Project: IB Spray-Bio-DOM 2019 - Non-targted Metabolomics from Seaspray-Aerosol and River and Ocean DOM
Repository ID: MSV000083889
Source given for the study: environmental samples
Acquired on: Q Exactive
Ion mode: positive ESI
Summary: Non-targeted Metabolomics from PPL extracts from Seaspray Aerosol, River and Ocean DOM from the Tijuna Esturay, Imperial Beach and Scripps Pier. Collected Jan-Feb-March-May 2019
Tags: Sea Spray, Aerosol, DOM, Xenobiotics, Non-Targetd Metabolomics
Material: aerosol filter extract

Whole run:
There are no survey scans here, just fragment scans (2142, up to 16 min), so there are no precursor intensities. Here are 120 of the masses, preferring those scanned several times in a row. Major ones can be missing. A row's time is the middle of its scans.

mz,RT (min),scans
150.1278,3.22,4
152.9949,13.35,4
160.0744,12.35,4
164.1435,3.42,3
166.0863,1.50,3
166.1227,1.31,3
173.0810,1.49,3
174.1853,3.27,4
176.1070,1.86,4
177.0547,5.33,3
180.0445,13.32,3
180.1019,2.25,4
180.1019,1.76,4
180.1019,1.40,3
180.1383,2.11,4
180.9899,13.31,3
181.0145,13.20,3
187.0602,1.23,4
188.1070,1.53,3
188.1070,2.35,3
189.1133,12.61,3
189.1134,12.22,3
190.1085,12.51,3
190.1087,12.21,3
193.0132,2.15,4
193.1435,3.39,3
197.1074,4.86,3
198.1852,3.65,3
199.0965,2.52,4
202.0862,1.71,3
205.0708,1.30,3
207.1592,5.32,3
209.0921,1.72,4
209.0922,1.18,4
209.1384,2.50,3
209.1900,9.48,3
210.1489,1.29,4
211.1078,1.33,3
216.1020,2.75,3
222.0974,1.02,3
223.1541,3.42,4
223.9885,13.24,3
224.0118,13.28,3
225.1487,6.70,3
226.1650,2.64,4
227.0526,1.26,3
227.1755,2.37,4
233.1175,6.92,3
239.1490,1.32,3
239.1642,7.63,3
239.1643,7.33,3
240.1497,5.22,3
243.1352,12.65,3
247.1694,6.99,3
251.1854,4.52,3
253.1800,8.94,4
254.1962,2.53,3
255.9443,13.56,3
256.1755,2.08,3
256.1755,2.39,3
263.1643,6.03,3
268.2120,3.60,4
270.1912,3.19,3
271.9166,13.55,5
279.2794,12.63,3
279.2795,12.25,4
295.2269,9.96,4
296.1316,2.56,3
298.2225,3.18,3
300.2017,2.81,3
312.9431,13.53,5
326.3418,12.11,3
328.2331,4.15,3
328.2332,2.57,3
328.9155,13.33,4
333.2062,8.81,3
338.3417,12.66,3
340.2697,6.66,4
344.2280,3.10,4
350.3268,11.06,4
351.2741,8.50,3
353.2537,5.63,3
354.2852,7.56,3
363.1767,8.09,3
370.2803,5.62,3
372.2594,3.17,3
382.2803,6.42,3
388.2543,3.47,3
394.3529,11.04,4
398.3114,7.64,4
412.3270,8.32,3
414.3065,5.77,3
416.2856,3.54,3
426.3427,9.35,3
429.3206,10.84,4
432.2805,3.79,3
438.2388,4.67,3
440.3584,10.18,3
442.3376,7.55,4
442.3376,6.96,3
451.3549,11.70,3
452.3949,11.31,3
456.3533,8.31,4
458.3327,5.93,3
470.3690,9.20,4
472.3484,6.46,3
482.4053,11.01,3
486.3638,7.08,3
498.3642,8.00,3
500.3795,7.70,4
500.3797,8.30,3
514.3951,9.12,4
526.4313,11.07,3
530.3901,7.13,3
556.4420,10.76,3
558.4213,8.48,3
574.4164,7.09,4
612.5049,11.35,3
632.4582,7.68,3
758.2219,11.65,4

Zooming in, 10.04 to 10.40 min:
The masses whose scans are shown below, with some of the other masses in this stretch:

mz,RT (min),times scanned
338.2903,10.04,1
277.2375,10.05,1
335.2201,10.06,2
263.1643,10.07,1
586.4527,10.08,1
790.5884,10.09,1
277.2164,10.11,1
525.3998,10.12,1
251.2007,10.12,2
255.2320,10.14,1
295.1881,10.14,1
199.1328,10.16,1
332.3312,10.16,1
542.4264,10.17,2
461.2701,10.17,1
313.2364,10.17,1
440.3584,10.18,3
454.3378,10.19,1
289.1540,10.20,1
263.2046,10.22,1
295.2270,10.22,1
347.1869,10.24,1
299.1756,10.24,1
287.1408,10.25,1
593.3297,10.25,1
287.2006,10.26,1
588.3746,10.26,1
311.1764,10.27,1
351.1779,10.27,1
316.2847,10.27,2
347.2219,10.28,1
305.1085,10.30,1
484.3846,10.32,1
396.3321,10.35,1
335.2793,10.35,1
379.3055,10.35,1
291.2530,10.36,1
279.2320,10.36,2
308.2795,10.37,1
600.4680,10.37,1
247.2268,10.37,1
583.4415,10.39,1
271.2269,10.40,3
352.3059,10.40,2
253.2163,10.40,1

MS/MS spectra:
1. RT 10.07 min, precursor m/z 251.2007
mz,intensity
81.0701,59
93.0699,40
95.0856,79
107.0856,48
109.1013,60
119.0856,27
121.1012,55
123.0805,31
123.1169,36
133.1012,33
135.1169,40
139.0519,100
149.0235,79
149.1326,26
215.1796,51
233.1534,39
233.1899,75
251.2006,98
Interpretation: Composition C16H27O2+; not identified further. (p = 0.99).
Peaks: 81.0701: C6H9+ | 93.0699: C7H9+ | 95.0856: C7H11+ | 107.0856: C8H11+ | 109.1013: C8H13+ | 119.0856: C9H11+ | 121.1012: C9H13+ | 123.0805: C8H11O+ | 123.1169: C9H15+ | 133.1012: C10H13+ | 135.1169: C10H15+ | 149.1326: C11H17+ | 215.1796: C16H23+ (loss of 2 H2O) | 233.1899: C16H25O+ (loss of H2O) | 251.2006: precursor

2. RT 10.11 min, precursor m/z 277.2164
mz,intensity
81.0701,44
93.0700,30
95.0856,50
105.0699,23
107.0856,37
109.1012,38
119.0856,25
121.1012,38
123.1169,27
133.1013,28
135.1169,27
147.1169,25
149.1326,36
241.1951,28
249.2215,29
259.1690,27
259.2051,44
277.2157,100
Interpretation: Composition C18H29O2+; not identified further. (p = 1.00).
Peaks: 81.0701: C6H9+ | 93.0700: C7H9+ | 95.0856: C7H11+ | 105.0699: C8H9+ | 107.0856: C8H11+ | 109.1012: C8H13+ | 119.0856: C9H11+ | 121.1012: C9H13+ | 123.1169: C9H15+ | 133.1013: C10H13+ | 135.1169: C10H15+ | 147.1169: C11H15+ | 149.1326: C11H17+ | 241.1951: C18H25+ (loss of 2 H2O) | 249.2215: C17H29O+ (loss of CO) | 259.2051: C18H27O+ (loss of H2O) | 277.2157: precursor

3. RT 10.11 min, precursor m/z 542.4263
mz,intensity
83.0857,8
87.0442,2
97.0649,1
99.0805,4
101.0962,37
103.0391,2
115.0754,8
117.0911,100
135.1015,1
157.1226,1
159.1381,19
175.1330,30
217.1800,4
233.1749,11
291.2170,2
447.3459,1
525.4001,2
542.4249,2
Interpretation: Likely formula C27H56O9 ([M+NH4]+, ion C27H60NO9+). (p = 0.85).
Candidates for C27H56O9 [M+NH4]+, with the chance of each: CCCOC(C)COC(C)COC(C)COC(C)COC(C)COC(C)COC(C)COC(C)CO (18%) | CC(O)COC(C)COC(C)COC(C)COC(C)COC(C)COC(C)COC(C)COC(C)C (in silico) (15%) | something else (67%)
Peaks: 83.0857: C6H11+ | 99.0805: C6H11O+ | 101.0962: C6H13O+ | 115.0754: C6H11O2+ | 117.0911: C6H13O2+ | 159.1381: C9H19O2+ | 175.1330: C9H19O3+ | 217.1800: C12H25O3+ | 233.1749: C12H25O4+ | 542.4249: precursor

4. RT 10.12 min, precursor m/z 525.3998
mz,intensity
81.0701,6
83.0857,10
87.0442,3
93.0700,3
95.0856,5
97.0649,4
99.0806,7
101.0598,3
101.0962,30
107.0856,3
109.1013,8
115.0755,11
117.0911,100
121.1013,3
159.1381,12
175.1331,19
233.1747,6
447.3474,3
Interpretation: Appears at about the same time as scan 3, and together they fit one molecule, C27H56O9, as [M+NH4]+ there and [M+H]+ here. So this ion is probably C27H57O9+.
Candidates for C27H56O9 [M+H]+, with the chance of each: CCCOC(C)COC(C)COC(C)COC(C)COC(C)COC(C)COC(C)COC(C)CO (10%) | CC(O)COC(C)COC(C)COC(C)COC(C)COC(C)COC(C)COC(C)COC(C)C (in silico) (5%) | something else (85%)
Peaks: 81.0701: C6H9+ | 83.0857: C6H11+ | 95.0856: C7H11+ | 99.0806: C6H11O+ | 101.0962: C6H13O+ | 109.1013: C8H13+ | 115.0755: C6H11O2+ | 117.0911: C6H13O2+ | 159.1381: C9H19O2+ | 175.1331: C9H19O3+ | 233.1747: C12H25O4+

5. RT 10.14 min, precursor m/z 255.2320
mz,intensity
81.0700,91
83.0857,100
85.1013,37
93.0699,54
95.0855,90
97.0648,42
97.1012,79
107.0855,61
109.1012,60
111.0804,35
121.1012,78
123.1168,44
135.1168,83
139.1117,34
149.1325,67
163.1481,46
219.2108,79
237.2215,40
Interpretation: Composition C16H31O2+; not identified further. (p = 1.00). Class: Fatty Acyls.
Peaks: 81.0700: C6H9+ | 83.0857: C6H11+ | 85.1013: C6H13+ | 93.0699: C7H9+ | 95.0855: C7H11+ | 97.0648: C6H9O+ | 97.1012: C7H13+ | 107.0855: C8H11+ | 109.1012: C8H13+ | 111.0804: C7H11O+ | 121.1012: C9H13+ | 123.1168: C9H15+ | 135.1168: C10H15+ | 139.1117: C9H15O+ | 219.2108: C16H27+ (loss of 2 H2O) | 237.2215: C16H29O+ (loss of H2O)

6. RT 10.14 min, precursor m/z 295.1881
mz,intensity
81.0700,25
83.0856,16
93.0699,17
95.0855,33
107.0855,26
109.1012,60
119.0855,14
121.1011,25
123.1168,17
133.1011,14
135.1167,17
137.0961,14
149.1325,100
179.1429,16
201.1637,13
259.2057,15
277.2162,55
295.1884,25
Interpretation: Composition C15H28NaO4+; not identified further. Another ion of the same compound would help confirm this. (p = 0.98).
Peaks: 81.0700: C6H9+ | 83.0856: C6H11+ | 93.0699: C7H9+ | 95.0855: C7H11+ | 107.0855: C8H11+ | 109.1012: C8H13+ | 119.0855: C9H11+ | 121.1011: C9H13+ | 123.1168: C9H15+ | 133.1011: C10H13+ | 135.1167: C10H15+ | 137.0961: C9H13O+ | 149.1325: C11H17+ | 179.1429: C12H19O+ | 201.1637: C15H21+ | 295.1884: precursor

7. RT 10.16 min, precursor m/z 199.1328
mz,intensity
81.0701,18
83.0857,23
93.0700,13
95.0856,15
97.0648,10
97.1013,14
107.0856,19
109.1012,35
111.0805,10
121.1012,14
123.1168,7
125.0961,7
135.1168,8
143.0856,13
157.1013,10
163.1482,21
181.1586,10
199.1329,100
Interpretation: Likely formula C11H18O3 ([M+H]+, ion C11H19O3+). (p = 0.86).
Peaks: 81.0701: C6H9+ | 83.0857: C6H11+ | 93.0700: C7H9+ | 95.0856: C7H11+ | 97.0648: C6H9O+ | 97.1013: C7H13+ | 107.0856: C8H11+ (loss of C3H8O3) | 109.1012: C8H13+ (loss of C3H6O3) | 111.0805: C7H11O+ (loss of C4H8O2) | 121.1012: C9H13+ (loss of C2H6O3) | 123.1168: C9H15+ (loss of C2H4O3) | 125.0961: C8H13O+ (loss of C3H6O2) | 135.1168: C10H15+ (loss of CH2O2 + H2O) | 199.1329: precursor

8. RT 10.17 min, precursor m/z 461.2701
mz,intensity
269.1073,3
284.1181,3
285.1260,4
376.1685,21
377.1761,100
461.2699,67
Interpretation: Ranked ion formulas (unconfirmed): C31H33N4+ 0.74. If right, neutral C31H32N4, [M+H]+.

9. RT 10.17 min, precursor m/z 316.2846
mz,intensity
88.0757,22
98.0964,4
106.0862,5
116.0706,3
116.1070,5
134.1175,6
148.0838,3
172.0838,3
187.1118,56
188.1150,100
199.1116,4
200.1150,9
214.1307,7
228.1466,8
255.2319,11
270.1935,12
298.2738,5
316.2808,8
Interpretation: Composition C18H38NO3+; not identified further. This scan alone may not settle the call. Much of the strong signal is not assigned to this ion.

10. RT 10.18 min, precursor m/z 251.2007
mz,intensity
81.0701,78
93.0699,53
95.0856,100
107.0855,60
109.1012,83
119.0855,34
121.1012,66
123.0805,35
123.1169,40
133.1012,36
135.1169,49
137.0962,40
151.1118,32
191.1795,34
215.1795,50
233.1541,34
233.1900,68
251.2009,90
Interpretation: Composition C16H27O2+; not identified further. (p = 1.00).
Peaks: 81.0701: C6H9+ | 93.0699: C7H9+ | 95.0856: C7H11+ | 107.0855: C8H11+ | 109.1012: C8H13+ | 119.0855: C9H11+ | 121.1012: C9H13+ | 123.0805: C8H11O+ | 123.1169: C9H15+ | 133.1012: C10H13+ | 135.1169: C10H15+ | 137.0962: C9H13O+ | 151.1118: C10H15O+ | 191.1795: C14H23+ (loss of C2H4O2) | 215.1795: C16H23+ (loss of 2 H2O) | 233.1900: C16H25O+ (loss of H2O) | 251.2009: precursor

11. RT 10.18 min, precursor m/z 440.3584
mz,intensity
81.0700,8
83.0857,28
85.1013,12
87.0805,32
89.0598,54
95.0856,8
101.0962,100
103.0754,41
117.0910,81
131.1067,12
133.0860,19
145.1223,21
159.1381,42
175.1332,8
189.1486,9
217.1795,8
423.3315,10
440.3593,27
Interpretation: [M+NH4]+ of C22H46O7; a weak lead is CCCCCCOCCOCCOCCOCCOCCOCCOCCCC or something close to it. (p = 0.51).
Candidates for C22H46O7 [M+NH4]+, with the chance of each: CCCCCCOCCOCCOCCOCCOCCOCCOCCCC (26%) | something else (74%)
Peaks: 81.0700: C6H9+ | 83.0857: C6H11+ | 85.1013: C6H13+ | 87.0805: C5H11O+ | 89.0598: C4H9O2+ | 95.0856: C7H11+ | 101.0962: C6H13O+ | 103.0754: C5H11O2+ | 117.0910: C6H13O2+ | 131.1067: C7H15O2+ | 133.0860: C6H13O3+ | 145.1223: C8H17O2+ | 159.1381: C9H19O2+ | 175.1332: C9H19O3+ | 189.1486: C10H21O3+ | 217.1795: C12H25O3+ | 423.3315: C22H47O7+ (loss of NH3) | 440.3593: precursor

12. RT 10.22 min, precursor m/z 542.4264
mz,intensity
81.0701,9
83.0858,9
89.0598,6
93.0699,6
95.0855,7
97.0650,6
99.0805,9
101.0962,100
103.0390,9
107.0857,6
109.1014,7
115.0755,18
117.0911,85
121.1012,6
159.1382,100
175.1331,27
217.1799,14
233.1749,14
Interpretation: Likely formula C27H56O9 ([M+NH4]+, ion C27H60NO9+). (p = 0.94).
Candidates for C27H56O9 [M+NH4]+, with the chance of each: CCCOC(C)COC(C)COC(C)COC(C)COC(C)COC(C)COC(C)COC(C)CO (17%) | CC(O)COC(C)COC(C)COC(C)COC(C)COC(C)COC(C)COC(C)COC(C)C (in silico) (10%) | something else (73%)
Peaks: 81.0701: C6H9+ | 83.0858: C6H11+ | 89.0598: C4H9O2+ | 93.0699: C7H9+ | 95.0855: C7H11+ | 97.0650: C6H9O+ | 99.0805: C6H11O+ | 101.0962: C6H13O+ | 103.0390: C4H7O3+ | 107.0857: C8H11+ | 109.1014: C8H13+ | 115.0755: C6H11O2+ | 117.0911: C6H13O2+ | 121.1012: C9H13+ | 159.1382: C9H19O2+ | 175.1331: C9H19O3+ | 217.1799: C12H25O3+ | 233.1749: C12H25O4+

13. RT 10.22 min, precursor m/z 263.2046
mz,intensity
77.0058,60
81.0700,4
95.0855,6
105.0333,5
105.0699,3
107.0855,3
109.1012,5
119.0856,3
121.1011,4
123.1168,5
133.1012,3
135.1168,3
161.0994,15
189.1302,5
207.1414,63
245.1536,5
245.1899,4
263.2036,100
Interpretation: Tentative composition C14H31O2S+. Another ion of the same compound would help confirm this. (p = 0.68).
Peaks: 77.0058: C2H5OS+ | 81.0700: C6H9+ | 95.0855: C7H11+ | 107.0855: C8H11+ | 109.1012: C8H13+ | 121.1011: C9H13+ | 123.1168: C9H15+ | 135.1168: C10H15+ | 161.0994: C8H17OS+ | 189.1302: C10H21OS+ (loss of C4H10O) | 207.1414: C10H23O2S+ (loss of C4H8) | 263.2036: precursor

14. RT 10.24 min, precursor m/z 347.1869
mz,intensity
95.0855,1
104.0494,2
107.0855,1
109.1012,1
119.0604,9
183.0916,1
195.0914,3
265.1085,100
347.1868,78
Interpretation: Likely formula C21H22N4O ([M+H]+, ion C21H23N4O+). (p = 0.90).
Peaks: 119.0604: C7H7N2+ | 265.1085: C15H13N4O+ (loss of C6H10) | 347.1868: precursor

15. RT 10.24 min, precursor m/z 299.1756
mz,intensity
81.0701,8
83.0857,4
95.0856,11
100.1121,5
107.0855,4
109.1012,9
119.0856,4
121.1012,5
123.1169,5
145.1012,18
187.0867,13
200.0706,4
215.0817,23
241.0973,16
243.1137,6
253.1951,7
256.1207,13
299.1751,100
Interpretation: Composition C18H23N2O2+; not identified further. (p = 0.98).
Peaks: 81.0701: C6H9+ | 83.0857: C6H11+ | 95.0856: C7H11+ | 100.1121: C6H14N+ | 107.0855: C8H11+ | 109.1012: C8H13+ | 119.0856: C9H11+ | 121.1012: C9H13+ | 123.1169: C9H15+ | 145.1012: C11H13+ | 187.0867: C11H11N2O+ | 200.0706: C12H10NO2+ (loss of C6H13N) | 215.0817: C12H11N2O2+ (loss of C6H12) | 241.0973: C14H13N2O2+ (loss of C4H10) | 243.1137: C14H15N2O2+ (loss of C4H8) | 256.1207: C15H16N2O2+• | 299.1751: precursor

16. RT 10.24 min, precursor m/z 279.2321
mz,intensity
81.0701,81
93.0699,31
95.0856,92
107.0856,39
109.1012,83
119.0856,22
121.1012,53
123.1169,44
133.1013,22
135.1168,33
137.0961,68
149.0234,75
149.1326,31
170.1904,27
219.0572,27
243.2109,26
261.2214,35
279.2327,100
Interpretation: Composition C18H31O2+; not identified further. (p = 1.00).
Peaks: 81.0701: C6H9+ | 93.0699: C7H9+ | 95.0856: C7H11+ | 107.0856: C8H11+ | 109.1012: C8H13+ | 119.0856: C9H11+ | 121.1012: C9H13+ | 123.1169: C9H15+ | 133.1013: C10H13+ | 135.1168: C10H15+ | 137.0961: C9H13O+ | 149.1326: C11H17+ | 243.2109: C18H27+ (loss of 2 H2O) | 261.2214: C18H29O+ (loss of H2O) | 279.2327: precursor

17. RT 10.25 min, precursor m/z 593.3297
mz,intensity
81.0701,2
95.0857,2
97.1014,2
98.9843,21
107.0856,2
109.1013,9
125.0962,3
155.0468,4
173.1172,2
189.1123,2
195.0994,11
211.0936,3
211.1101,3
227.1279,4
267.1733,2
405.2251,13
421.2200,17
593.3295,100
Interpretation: Tentative composition C30H50NaO10+.
Peaks: 81.0701: C6H9+ | 95.0857: C7H11+ | 97.1014: C7H13+ | 107.0856: C8H11+ | 109.1013: C8H13+ | 125.0962: C8H13O+ | 155.0468: C9H8NaO+ | 173.1172: C9H17O3+ | 189.1123: C9H17O4+ | 195.0994: C9H16NaO3+ | 211.0936: C9H16NaO4+ | 211.1101: C13H16NaO+ | 227.1279: C12H19O4+ | 405.2251: C21H34NaO6+ | 421.2200: C21H34NaO7+ | 593.3295: precursor

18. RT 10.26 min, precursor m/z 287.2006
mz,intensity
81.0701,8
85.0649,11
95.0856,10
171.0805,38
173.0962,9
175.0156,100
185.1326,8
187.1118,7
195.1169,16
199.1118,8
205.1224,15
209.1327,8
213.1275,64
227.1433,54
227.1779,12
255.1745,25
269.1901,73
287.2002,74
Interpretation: Likely formula C19H26O2 ([M+H]+, ion C19H27O2+). (p = 0.85).
Candidates for C19H26O2 [M+H]+, with the chance of each: 19-Nor-4-hydroxyabieta-8,11,13-trien-7-one, CC(C)c1ccc2c(c1)C(=O)CC1C(C)(O)CCCC21C (15%) | something else (85%)
Peaks: 81.0701: C6H9+ | 85.0649: C5H9O+ | 95.0856: C7H11+ | 171.0805: C12H11O+ | 173.0962: C12H13O+ | 185.1326: C14H17+ | 187.1118: C13H15O+ | 199.1118: C14H15O+ (loss of C5H12O) | 205.1224: C13H17O2+ (loss of C6H10) | 209.1327: C16H17+ | 213.1275: C15H17O+ (loss of C4H10O) | 227.1433: C16H19O+ (loss of C3H8O) | 255.1745: C18H23O+ (loss of CH4O) | 269.1901: C19H25O+ (loss of H2O) | 287.2002: precursor

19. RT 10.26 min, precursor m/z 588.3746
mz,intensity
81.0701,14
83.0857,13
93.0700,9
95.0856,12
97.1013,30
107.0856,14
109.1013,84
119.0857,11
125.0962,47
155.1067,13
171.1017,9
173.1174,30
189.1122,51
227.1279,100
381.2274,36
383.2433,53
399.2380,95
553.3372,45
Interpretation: Tentative composition C30H54NO10+.
Peaks: 81.0701: C6H9+ | 83.0857: C6H11+ | 93.0700: C7H9+ | 95.0856: C7H11+ | 97.1013: C7H13+ | 107.0856: C8H11+ | 109.1013: C8H13+ | 119.0857: C9H11+ | 125.0962: C8H13O+ | 155.1067: C9H15O2+ | 171.1017: C9H15O3+ | 173.1174: C9H17O3+ | 189.1122: C9H17O4+ | 227.1279: C12H19O4+ | 381.2274: C21H33O6+ | 383.2433: C21H35O6+ | 399.2380: C21H35O7+ | 553.3372: C30H49O9+ (loss of H2O + NH3)

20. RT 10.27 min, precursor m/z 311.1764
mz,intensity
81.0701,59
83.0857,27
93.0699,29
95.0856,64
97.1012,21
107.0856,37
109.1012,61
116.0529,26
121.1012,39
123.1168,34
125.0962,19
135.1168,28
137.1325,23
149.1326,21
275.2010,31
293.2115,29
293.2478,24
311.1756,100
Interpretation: Small ions: 149.1326 C11H17+, 137.1325 C10H17+, 135.1168 C10H15+, 125.0962 C8H13O+, 123.1168 C9H15+, 121.1012 C9H13+, 109.1012 C8H13+, 107.0856 C8H11+, 97.1012 C7H13+, 95.0856 C7H11+, 93.0699 C7H9+, 83.0857 C6H11+, 81.0701 C6H9+.

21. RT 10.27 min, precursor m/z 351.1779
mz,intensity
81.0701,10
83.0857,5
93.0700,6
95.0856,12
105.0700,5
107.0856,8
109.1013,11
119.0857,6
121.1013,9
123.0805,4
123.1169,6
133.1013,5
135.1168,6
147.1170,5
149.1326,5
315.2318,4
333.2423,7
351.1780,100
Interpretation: Tentative composition C17H28NaO6+. Another ion of the same compound would help confirm this. (p = 0.73).
Peaks: 81.0701: C6H9+ | 83.0857: C6H11+ | 93.0700: C7H9+ | 95.0856: C7H11+ | 105.0700: C8H9+ | 107.0856: C8H11+ | 109.1013: C8H13+ | 119.0857: C9H11+ | 121.1013: C9H13+ | 123.0805: C8H11O+ | 123.1169: C9H15+ | 133.1013: C10H13+ | 135.1168: C10H15+ | 147.1170: C11H15+ | 149.1326: C11H17+ | 351.1780: precursor

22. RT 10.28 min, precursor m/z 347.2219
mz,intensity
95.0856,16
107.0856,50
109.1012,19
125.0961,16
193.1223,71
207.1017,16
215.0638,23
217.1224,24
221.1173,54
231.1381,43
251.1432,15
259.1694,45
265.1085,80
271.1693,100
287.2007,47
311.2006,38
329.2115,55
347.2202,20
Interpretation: Composition C21H31O4+; not identified further. (p = 1.00).
Peaks: 95.0856: C7H11+ | 107.0856: C8H11+ | 109.1012: C8H13+ | 125.0961: C8H13O+ | 193.1223: C12H17O2+ | 207.1017: C12H15O3+ | 217.1224: C14H17O2+ | 221.1173: C13H17O3+ | 231.1381: C15H19O2+ | 251.1432: C18H19O+ | 259.1694: C17H23O2+ (loss of C4H8O2) | 271.1693: C18H23O2+ (loss of C3H8O2) | 287.2007: C19H27O2+ (loss of C2H4O2) | 311.2006: C21H27O2+ (loss of 2 H2O) | 329.2115: C21H29O3+ (loss of H2O) | 347.2202: precursor

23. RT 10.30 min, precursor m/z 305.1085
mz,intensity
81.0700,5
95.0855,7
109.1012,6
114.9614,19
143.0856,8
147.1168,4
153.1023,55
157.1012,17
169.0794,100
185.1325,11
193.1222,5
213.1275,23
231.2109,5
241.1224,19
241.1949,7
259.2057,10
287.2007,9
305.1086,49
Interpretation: [M+H]+ of C12H21N2O3PS; best candidate, uncertain: diazinon, CCOP(=S)(OCC)Oc1cc(C)nc(C(C)C)n1. This scan alone may not settle the call. (p = 0.57).
Candidates for C12H21N2O3PS [M+H]+, with the chance of each: diazinon, CCOP(=S)(OCC)Oc1cc(C)nc(C(C)C)n1 (57%) | something else (43%)
Peaks: 81.0700: C6H9+ | 95.0855: C7H11+ | 109.1012: C8H13+ | 114.9614: H4O3PS+ | 143.0856: C11H11+ | 147.1168: C11H15+ | 157.1012: C12H13+ | 169.0794: C8H13N2S+ | 305.1086: precursor

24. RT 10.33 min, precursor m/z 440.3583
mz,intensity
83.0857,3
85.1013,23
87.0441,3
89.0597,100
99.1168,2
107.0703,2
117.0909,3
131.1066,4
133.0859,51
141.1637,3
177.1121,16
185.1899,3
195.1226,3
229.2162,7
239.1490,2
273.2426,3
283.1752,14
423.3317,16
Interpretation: Likely formula C22H46O7 ([M+NH4]+, ion C22H50NO7+). (p = 1.00). Class: Organooxygen compounds.
Candidates for C22H46O7 [M+NH4]+, with the chance of each: CCCCCCCCCCOCCOCCOCCOCCOCCOCCO (45%) | CC(C)CCCCCCCOCCOCCOCCOCCOCCOCCO (6%) | something else (49%)
Peaks: 85.1013: C6H13+ | 89.0597: C4H9O2+ | 133.0859: C6H13O3+ | 177.1121: C8H17O4+ | 229.2162: C14H29O2+ | 283.1752: C12H27O7+ | 423.3317: C22H47O7+ (loss of NH3)

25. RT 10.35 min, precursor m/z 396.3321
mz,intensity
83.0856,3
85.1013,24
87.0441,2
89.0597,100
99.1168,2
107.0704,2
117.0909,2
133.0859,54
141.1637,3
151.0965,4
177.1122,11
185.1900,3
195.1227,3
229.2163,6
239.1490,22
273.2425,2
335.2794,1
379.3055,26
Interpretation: [M+NH4]+ of C20H42O6; a weak lead is 2-[2-[2-[2-(2-decoxyethoxy)ethoxy]ethoxy]ethoxy]ethanol, CCCCCCCCCCOCCOCCOCCOCCOCCO or something close to it. (p = 0.52).
Peaks: 85.1013: C6H13+ | 89.0597: C4H9O2+ | 133.0859: C6H13O3+ | 151.0965: C6H15O4+ | 177.1122: C8H17O4+ | 239.1490: C10H23O6+ | 379.3055: C20H43O6+ (loss of NH3)

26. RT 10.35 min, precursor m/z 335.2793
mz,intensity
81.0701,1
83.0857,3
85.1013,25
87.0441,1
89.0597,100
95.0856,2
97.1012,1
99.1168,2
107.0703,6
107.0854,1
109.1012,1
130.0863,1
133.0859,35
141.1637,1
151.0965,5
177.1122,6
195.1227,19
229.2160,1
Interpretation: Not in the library, but it fragments like Tetraethyleneglycol monobutyl ether (CCCCOCCOCCOCCOCCO) offset by +84.0939 = +C6H12. Ion C18H39O5+, neutral C18H38O5. Treat the relationship as a lead only.
Peaks: 83.0857: C6H11+ | 87.0441: C4H7O2+ | 107.0703: C4H11O3+ | 141.1637: C10H21+ | 151.0965: C6H15O4+ | 195.1227: C8H19O5+ | 229.2160: C14H29O2+

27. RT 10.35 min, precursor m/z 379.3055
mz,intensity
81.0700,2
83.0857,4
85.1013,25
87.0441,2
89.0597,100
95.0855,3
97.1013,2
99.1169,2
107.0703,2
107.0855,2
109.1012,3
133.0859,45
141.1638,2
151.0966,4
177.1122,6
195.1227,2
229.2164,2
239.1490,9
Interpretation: Appears at about the same time as scan 25, and together they fit one molecule, C20H42O6, as [M+NH4]+ there and [M+H]+ here. That would make the ion C20H43O6+.
Peaks: 83.0857: C6H11+ | 85.1013: C6H13+ | 89.0597: C4H9O2+ | 133.0859: C6H13O3+ | 177.1122: C8H17O4+ | 239.1490: C10H23O6+

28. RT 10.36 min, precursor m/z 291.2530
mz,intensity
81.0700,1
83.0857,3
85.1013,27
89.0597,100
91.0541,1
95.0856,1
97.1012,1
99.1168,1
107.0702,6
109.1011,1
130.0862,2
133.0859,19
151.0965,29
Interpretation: Composition C16H35O4+; not identified further. (p = 1.00). Class: Organooxygen compounds.
Peaks: 85.1013: C6H13+ | 107.0702: C4H11O3+ | 151.0965: C6H15O4+

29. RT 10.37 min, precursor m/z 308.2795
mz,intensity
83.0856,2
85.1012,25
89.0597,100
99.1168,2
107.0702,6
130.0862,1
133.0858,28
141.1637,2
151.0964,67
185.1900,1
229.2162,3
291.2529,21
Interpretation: [M+NH4]+ of C16H34O4; a weak lead is 2-[2-(2-decoxyethoxy)ethoxy]ethanol, CCCCCCCCCCOCCOCCOCCO or something close to it. (p = 0.56).
Peaks: 85.1012: C6H13+ | 107.0702: C4H11O3+ | 151.0964: C6H15O4+ | 291.2529: C16H35O4+ (loss of NH3)

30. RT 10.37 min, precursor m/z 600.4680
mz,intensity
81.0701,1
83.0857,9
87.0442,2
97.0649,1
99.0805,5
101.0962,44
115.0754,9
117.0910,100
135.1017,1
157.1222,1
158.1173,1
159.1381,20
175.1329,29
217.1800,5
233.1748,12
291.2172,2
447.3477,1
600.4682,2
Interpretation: Likely formula C30H62O10 ([M+NH4]+, ion C30H66NO10+). (p = 0.95). Class: Organooxygen compounds.
Candidates for C30H62O10 [M+NH4]+, with the chance of each: CC(O)COC(C)COC(C)COC(C)COC(C)COC(C)COC(C)COC(C)COC(C)COC(C)C (in silico) (12%) | something else (88%)
Peaks: 83.0857: C6H11+ | 99.0805: C6H11O+ | 101.0962: C6H13O+ | 115.0754: C6H11O2+ | 117.0910: C6H13O2+ | 159.1381: C9H19O2+ | 175.1329: C9H19O3+ | 217.1800: C12H25O3+ | 233.1748: C12H25O4+ | 600.4682: precursor

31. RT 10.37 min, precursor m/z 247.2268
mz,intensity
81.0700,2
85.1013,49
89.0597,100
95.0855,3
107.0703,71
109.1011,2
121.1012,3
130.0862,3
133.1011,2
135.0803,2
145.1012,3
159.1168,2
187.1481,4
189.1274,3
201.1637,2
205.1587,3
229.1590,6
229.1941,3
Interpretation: Likely formula C14H30O3 ([M+H]+, ion C14H31O3+). (p = 0.98).
Candidates for C14H30O3 [M+H]+, with the chance of each: 2-(2-decoxyethoxy)ethanol, CCCCCCCCCCOCCOCCO (37%) | something else (63%)
Peaks: 85.1013: C6H13+ | 107.0703: C4H11O3+

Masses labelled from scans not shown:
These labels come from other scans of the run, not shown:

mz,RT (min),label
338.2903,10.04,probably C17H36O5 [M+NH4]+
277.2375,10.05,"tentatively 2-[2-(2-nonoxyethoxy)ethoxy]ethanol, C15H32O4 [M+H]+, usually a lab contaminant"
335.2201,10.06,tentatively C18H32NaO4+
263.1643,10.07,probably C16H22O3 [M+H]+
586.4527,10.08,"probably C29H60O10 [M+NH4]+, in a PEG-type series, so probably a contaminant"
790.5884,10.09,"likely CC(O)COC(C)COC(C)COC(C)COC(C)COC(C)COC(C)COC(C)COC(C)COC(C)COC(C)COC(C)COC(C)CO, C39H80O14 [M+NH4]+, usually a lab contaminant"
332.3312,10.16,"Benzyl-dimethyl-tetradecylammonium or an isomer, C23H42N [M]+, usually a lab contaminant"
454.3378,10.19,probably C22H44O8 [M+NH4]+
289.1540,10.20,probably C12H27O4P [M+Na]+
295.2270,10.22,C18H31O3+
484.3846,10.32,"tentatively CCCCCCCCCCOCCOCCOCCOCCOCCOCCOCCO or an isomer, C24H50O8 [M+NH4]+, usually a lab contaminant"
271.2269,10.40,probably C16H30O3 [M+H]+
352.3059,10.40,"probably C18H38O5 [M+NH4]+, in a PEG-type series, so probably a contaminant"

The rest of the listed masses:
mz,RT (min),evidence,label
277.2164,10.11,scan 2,C18H29O2+
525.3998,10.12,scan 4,probably C27H56O9 [M+H]+
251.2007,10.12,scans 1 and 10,C16H27O2+
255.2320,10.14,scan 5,C16H31O2+
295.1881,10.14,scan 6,probably C15H28NaO4+
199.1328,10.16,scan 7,probably C11H18O3 [M+H]+
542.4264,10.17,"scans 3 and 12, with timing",probably [M+NH4]+ of the molecule that gives 525.3998 (C27H56O9)
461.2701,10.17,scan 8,unknown
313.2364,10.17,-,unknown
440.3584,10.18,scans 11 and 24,"tentatively CCCCCCOCCOCCOCCOCCOCCOCCOCCCC or an isomer, C22H46O7 [M+NH4]+, usually a lab contaminant"
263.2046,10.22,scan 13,tentatively C14H31O2S+
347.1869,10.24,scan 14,probably C21H22N4O [M+H]+
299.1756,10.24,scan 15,C18H23N2O2+
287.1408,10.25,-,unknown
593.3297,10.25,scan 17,tentatively C30H50NaO10+
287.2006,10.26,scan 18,probably C19H26O2 [M+H]+
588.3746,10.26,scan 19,tentatively C30H54NO10+
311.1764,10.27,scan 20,unknown
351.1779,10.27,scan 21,tentatively C17H28NaO6+
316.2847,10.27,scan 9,probably C18H38NO3+ (the spectrum may be mixed)
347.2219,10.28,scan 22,C21H31O4+
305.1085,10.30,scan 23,"tentatively diazinon, C12H21N2O3PS [M+H]+"
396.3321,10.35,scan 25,"tentatively 2-[2-[2-[2-(2-decoxyethoxy)ethoxy]ethoxy]ethoxy]ethanol or an isomer, C20H42O6 [M+NH4]+, usually a lab contaminant"
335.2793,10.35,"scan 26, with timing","probably [M+H]+ of the molecule that gives 352.3059 (C18H38O5), in a PEG-type series, so probably a contaminant"
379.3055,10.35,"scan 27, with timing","probably [M+H]+ of the molecule that gives 396.3321 (C20H42O6), usually a lab contaminant"
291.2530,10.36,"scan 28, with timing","probably [M+H]+ of the molecule that gives 308.2795 (tentatively 2-[2-(2-decoxyethoxy)ethoxy]ethanol or an isomer), usually a lab contaminant"
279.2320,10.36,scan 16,C18H31O2+
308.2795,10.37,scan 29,"tentatively 2-[2-(2-decoxyethoxy)ethoxy]ethanol or an isomer, C16H34O4 [M+NH4]+, usually a lab contaminant"
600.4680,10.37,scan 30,"probably C30H62O10 [M+NH4]+, in a PEG-type series, so probably a contaminant"
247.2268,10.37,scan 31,probably C14H30O3 [M+H]+
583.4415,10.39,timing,"probably [M+H]+ of the molecule that gives 600.4680 (C30H62O10), in a PEG-type series, so probably a contaminant"
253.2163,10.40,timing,probably [M+H-H2O]+ of the molecule that gives 271.2269 (C16H30O3)

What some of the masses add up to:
- At 10.12 min, 2 masses probably come from one molecule, C27H56O9: 525.3998 [M+H]+ and 542.4264 [M+NH4]+.
- At 10.35 min, 2 masses probably come from one molecule, tentatively 2-[2-[2-[2-(2-decoxyethoxy)ethoxy]ethoxy]ethoxy]ethanol or an isomer (C20H42O6), usually a lab contaminant: 396.3321 [M+NH4]+ and 379.3055 [M+H]+.
- At 10.37 min, 2 masses probably come from one molecule, tentatively 2-[2-(2-decoxyethoxy)ethoxy]ethanol or an isomer (C16H34O4), usually a lab contaminant: 308.2795 [M+NH4]+ and 291.2530 [M+H]+.
- At 10.37 min, 2 masses probably come from one molecule, C30H62O10, in a PEG-type series, so probably a contaminant: 600.4680 [M+NH4]+ and 583.4415 [M+H]+.
- At 10.40 min, 2 masses probably come from one molecule, C16H30O3: 271.2269 [M+H]+ and 253.2163 [M+H-H2O]+.
- At 10.40 min, 2 masses probably come from one molecule, C18H38O5, in a PEG-type series, so probably a contaminant: 352.3059 [M+NH4]+ and 335.2793 [M+H]+.